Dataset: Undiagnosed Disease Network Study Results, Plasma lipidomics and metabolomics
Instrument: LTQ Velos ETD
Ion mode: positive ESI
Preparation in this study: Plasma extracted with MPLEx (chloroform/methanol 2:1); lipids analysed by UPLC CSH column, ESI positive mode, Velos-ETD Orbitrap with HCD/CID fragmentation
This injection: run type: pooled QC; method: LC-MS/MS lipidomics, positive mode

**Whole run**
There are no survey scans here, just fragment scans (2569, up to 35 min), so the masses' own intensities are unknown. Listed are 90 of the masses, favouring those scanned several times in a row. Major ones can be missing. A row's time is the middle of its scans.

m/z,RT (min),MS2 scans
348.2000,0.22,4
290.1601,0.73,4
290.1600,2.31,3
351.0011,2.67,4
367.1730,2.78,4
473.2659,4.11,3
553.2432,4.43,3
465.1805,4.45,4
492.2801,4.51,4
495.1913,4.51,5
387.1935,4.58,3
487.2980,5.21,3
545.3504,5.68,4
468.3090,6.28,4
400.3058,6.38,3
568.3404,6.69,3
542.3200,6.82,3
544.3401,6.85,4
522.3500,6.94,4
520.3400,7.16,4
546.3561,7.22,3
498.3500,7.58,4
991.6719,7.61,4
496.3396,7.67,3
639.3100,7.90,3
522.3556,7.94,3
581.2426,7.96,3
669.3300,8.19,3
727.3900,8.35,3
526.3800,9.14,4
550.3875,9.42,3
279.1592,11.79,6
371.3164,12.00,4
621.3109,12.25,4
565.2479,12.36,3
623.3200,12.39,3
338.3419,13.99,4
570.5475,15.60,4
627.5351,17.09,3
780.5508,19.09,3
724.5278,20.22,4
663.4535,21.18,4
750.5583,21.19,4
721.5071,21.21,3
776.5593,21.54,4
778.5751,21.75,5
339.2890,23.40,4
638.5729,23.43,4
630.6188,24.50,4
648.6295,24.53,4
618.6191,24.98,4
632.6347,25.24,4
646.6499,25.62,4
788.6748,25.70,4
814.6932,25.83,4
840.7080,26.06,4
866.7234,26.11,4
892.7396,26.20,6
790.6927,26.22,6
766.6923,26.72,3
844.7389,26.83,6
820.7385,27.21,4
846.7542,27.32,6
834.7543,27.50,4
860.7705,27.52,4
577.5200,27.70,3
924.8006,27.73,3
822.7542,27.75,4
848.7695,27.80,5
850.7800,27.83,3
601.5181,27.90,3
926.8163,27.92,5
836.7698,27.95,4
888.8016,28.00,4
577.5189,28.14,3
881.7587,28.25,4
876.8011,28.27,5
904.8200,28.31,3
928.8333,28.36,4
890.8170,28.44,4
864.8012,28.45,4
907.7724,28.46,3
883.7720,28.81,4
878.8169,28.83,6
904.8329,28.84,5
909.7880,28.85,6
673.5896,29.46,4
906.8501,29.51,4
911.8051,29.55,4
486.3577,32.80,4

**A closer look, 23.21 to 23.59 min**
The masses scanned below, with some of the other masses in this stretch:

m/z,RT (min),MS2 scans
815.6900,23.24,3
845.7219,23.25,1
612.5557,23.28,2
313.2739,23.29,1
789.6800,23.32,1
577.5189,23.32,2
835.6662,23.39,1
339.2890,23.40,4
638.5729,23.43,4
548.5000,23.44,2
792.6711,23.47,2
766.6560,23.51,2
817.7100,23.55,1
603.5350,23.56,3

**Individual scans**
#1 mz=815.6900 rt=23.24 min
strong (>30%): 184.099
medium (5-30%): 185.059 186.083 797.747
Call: Best ion formula, uncertain: C47H94N2O6P+. What was isolated is the M+2 isotope of that ion.

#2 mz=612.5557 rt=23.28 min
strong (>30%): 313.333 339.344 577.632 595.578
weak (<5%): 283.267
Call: Best ion formula, uncertain: C37H74NO5+.

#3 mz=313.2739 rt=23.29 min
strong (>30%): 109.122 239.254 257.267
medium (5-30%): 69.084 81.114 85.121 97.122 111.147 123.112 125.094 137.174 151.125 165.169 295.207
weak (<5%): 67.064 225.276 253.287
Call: Ion formula C19H37O3+; adduct and structure open. A better scan would help confirm this.

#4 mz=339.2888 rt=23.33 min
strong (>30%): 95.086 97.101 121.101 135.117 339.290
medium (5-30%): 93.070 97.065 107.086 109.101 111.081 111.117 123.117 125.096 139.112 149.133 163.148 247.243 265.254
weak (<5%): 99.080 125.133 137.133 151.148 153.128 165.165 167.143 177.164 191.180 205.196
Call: Ion formula C21H39O3+; adduct and structure open. Possibly formed in the source. Estimated probability 1.00.
Fragment ions: 93.070: C7H9+ | 95.086: C7H11+ | 97.065: C6H9O+ | 97.101: C7H13+ | 99.080: C6H11O+ | 107.086: C8H11+ | 109.101: C8H13+ | 111.081: C7H11O+ | 111.117: C8H15+ | 121.101: C9H13+ | 123.117: C9H15+ | 125.096: C8H13O+ | 135.117: C10H15+ | 137.133: C10H17+ | 139.112: C9H15O+ | 149.133: C11H17+ | 151.148: C11H19+ | 153.128: C10H17O+ | 163.148: C12H19+ | 165.165: C12H21+ | 167.143: C11H19O+ | 177.164: C13H21+ | 191.180: C14H23+ | 205.196: C15H25+ | 247.243: C18H31+ | 265.254: C18H33O+ | 339.290: C21H39O3+ (precursor)

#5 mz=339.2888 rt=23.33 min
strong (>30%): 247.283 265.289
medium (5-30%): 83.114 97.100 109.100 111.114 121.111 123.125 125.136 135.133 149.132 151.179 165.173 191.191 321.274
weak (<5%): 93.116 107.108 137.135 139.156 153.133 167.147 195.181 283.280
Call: Ion formula C21H39O3+; adduct and structure open. Possibly formed in the source.

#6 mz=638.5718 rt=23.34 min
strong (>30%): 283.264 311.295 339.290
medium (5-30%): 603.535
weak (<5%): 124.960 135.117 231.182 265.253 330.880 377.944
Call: Level 3: DG 18:1_18:1 | C39H72O5 | [M+NH4]+.
Fragment ions: 265.253: C18H33O+ | 283.264: C18H35O2+ | 311.295: C20H39O2+ | 339.290: C21H39O3+ | 603.535: C39H71O4+

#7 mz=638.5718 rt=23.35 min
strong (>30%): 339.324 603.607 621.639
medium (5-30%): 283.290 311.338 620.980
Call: Ion formula C39H76NO5+; adduct and structure open. A better scan would help confirm this. Much of the strong signal is not assigned to this ion.

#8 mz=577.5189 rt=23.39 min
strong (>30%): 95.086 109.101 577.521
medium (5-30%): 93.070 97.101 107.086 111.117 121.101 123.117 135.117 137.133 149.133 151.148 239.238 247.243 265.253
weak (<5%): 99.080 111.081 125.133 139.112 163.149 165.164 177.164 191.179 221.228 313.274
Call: Ion formula C37H69O4+; adduct and structure open. Estimated probability 1.00. Class: Glycerolipids.
Fragment ions: 93.070: C7H9+ | 95.086: C7H11+ | 97.101: C7H13+ | 107.086: C8H11+ | 109.101: C8H13+ | 111.081: C7H11O+ | 111.117: C8H15+ | 121.101: C9H13+ | 123.117: C9H15+ | 125.133: C9H17+ | 135.117: C10H15+ | 137.133: C10H17+ | 139.112: C9H15O+ | 149.133: C11H17+ | 151.148: C11H19+ | 163.149: C12H19+ | 165.164: C12H21+ | 221.228: C16H29+ | 239.238: C16H31O+ | 247.243: C18H31+ | 265.253: C18H33O+ | 313.274: C19H37O3+ | 577.521: C37H69O4+ (precursor)

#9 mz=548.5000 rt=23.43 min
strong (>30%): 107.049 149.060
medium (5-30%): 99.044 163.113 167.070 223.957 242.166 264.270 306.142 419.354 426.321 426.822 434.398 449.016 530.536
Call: Likely Irganox 1076, CCCCCCCCCCCCCCCCCCOC(=O)CCc1cc(C(C)(C)C)c(O)c(C(C)(C)C)c1 or a close isomer (C35H62O3, [M+NH4]+). Estimated probability 0.77. Class: Fatty Acyls.
Candidates for C35H62O3 [M+NH4]+, with the chance of each: Irganox 1076, CCCCCCCCCCCCCCCCCCOC(=O)CCc1cc(C(C)(C)C)c(O)c(C(C)(C)C)c1: 38% | docosyl 3-(3-tert-butyl-4-hydroxyphenyl)propanoate, CCCCCCCCCCCCCCCCCCCCCCOC(=O)CCc1ccc(O)c(C(C)(C)C)c1: 13% | hexacosyl 3-(4-hydroxyphenyl)propanoate, CCCCCCCCCCCCCCCCCCCCCCCCCCOC(=O)CCc1ccc(O)cc1: 7% | CCCCCCCCCCCCCCC(CCC)OC(=O)CCc1cc(C(C)(C)C)c(O)c(C(C)(C)C)c1: 4% | CCCCCCCCCCCC(CCCCCC)OC(=O)CCc1cc(C(C)(C)C)c(O)c(C(C)(C)C)c1: 4% | none of these: 34%
Fragment ions: 99.044: C5H7O2+ | 107.049: C7H7O+ | 149.060: C9H9O2+ | 163.113: C11H15O+ | 167.070: C9H11O3+ | 264.270: C18H34N+ | 419.354: C27H47O3+ | 434.398: C28H52NO2+

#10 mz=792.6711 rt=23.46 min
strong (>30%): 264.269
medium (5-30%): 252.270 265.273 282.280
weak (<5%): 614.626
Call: Probably HexCer 42:2;O2, C48H91NO8, as [M+H-H2O]+. Estimated probability 0.82.
Fragment ions: 252.270: C17H34N+ | 264.269: C18H34N+ | 282.280: C18H36NO+ | 614.626: C42H80NO+

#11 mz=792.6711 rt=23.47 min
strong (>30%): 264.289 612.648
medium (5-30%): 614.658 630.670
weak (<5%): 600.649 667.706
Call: Ion formula C48H90NO7+; adduct and structure open. A better scan would help confirm this.

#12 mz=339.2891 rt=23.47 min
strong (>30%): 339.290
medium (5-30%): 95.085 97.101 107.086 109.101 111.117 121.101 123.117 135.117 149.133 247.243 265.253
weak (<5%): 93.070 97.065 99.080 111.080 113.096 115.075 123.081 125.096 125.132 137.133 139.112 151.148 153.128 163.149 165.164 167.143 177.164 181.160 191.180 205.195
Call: Likely formula C21H40O4 ([M+H-H2O]+, ion C21H39O3+). Estimated probability 0.84.
Fragment ions: 93.070: C7H9+ | 95.085: C7H11+ | 97.065: C6H9O+ | 97.101: C7H13+ | 99.080: C6H11O+ | 107.086: C8H11+ | 109.101: C8H13+ | 111.080: C7H11O+ | 111.117: C8H15+ | 121.101: C9H13+ | 123.117: C9H15+ | 125.096: C8H13O+ | 125.132: C9H17+ | 135.117: C10H15+ | 137.133: C10H17+ | 139.112: C9H15O+ | 149.133: C11H17+ | 151.148: C11H19+ | 153.128: C10H17O+ | 163.149: C12H19+ | 165.164: C12H21+ | 167.143: C11H19O+ | 177.164: C13H21+ | 191.180: C14H23+ | 205.195: C15H25+ | 247.243: C18H31+ | 265.253: C18H33O+ | 339.290: C21H39O3+ (precursor)

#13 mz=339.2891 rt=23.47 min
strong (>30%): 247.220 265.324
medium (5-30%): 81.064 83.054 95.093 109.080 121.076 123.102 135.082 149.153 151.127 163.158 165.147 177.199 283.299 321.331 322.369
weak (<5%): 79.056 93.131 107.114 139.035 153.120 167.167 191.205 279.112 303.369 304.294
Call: Ion formula C21H39O3+; adduct and structure open. A better scan would help confirm this.

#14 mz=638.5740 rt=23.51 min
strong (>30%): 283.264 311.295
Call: Best ion formula, uncertain: C39H76NO5+.
Fragment ions: 283.264: C18H35O2+ | 311.295: C20H39O2+

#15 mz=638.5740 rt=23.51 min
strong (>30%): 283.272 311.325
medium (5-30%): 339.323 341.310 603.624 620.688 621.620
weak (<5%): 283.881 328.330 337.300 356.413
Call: Ion formula C39H76NO5+; adduct and structure open. A better scan would help confirm this. Much of the strong signal is not assigned to this ion.

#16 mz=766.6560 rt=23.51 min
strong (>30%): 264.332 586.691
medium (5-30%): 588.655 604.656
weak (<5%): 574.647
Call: Ion formula C46H88NO7+; adduct and structure open. A better scan would help confirm this. Much of the strong signal is not assigned to this ion.

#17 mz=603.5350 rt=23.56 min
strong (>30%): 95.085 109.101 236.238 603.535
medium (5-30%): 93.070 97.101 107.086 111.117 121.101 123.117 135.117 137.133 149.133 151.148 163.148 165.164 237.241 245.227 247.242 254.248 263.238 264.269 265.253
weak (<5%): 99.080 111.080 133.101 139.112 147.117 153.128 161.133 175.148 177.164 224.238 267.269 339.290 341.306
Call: Likely formula C39H72O5 ([M+H-H2O]+, ion C39H71O4+). Estimated probability 0.87. Class: Glycerolipids.
Fragment ions: 93.070: C7H9+ | 95.085: C7H11+ | 97.101: C7H13+ | 99.080: C6H11O+ | 107.086: C8H11+ | 109.101: C8H13+ | 111.080: C7H11O+ | 111.117: C8H15+ | 121.101: C9H13+ | 123.117: C9H15+ | 133.101: C10H13+ | 135.117: C10H15+ | 137.133: C10H17+ | 139.112: C9H15O+ | 147.117: C11H15+ | 149.133: C11H17+ | 151.148: C11H19+ | 153.128: C10H17O+ | 161.133: C12H17+ | 163.148: C12H19+ | 165.164: C12H21+ | 175.148: C13H19+ | 177.164: C13H21+ | 245.227: C18H29+ | 247.242: C18H31+ | 263.238: C18H31O+ | 265.253: C18H33O+ | 267.269: C18H35O+ | 339.290: C21H39O3+ | 341.306: C21H41O3+ | 603.535: C39H71O4+ (precursor)

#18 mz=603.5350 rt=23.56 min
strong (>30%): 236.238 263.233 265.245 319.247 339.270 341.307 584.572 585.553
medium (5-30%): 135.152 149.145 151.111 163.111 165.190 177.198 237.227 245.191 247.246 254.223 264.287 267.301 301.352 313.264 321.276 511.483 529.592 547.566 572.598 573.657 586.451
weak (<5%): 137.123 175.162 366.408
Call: Best ion formula, uncertain: C39H71O4+.

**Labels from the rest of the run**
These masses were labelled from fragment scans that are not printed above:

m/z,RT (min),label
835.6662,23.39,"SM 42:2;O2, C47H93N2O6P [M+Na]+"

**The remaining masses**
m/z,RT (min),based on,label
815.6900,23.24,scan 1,perhaps an isotope peak of C47H94N2O6P+
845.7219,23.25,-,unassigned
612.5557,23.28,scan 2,tentatively C37H74NO5+
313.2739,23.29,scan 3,probably C19H37O3+
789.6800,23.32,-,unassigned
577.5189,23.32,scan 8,C37H69O4+
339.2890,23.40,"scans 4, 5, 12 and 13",probably C21H40O4 [M+H-H2O]+
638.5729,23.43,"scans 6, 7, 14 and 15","DG 18:1_18:1, C39H72O5 [M+NH4]+"
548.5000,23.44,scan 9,"likely Irganox 1076 or an isomer, C35H62O3 [M+NH4]+, usually a lab contaminant"
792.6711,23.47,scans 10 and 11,"likely HexCer 42:2;O2, C48H91NO8 [M+H-H2O]+"
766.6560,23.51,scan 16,probably C46H88NO7+ (the spectrum may be mixed)
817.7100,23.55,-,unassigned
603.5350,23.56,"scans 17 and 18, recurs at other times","probably C39H72O5 [M+H-H2O]+ (perhaps background, or a peak's tail)"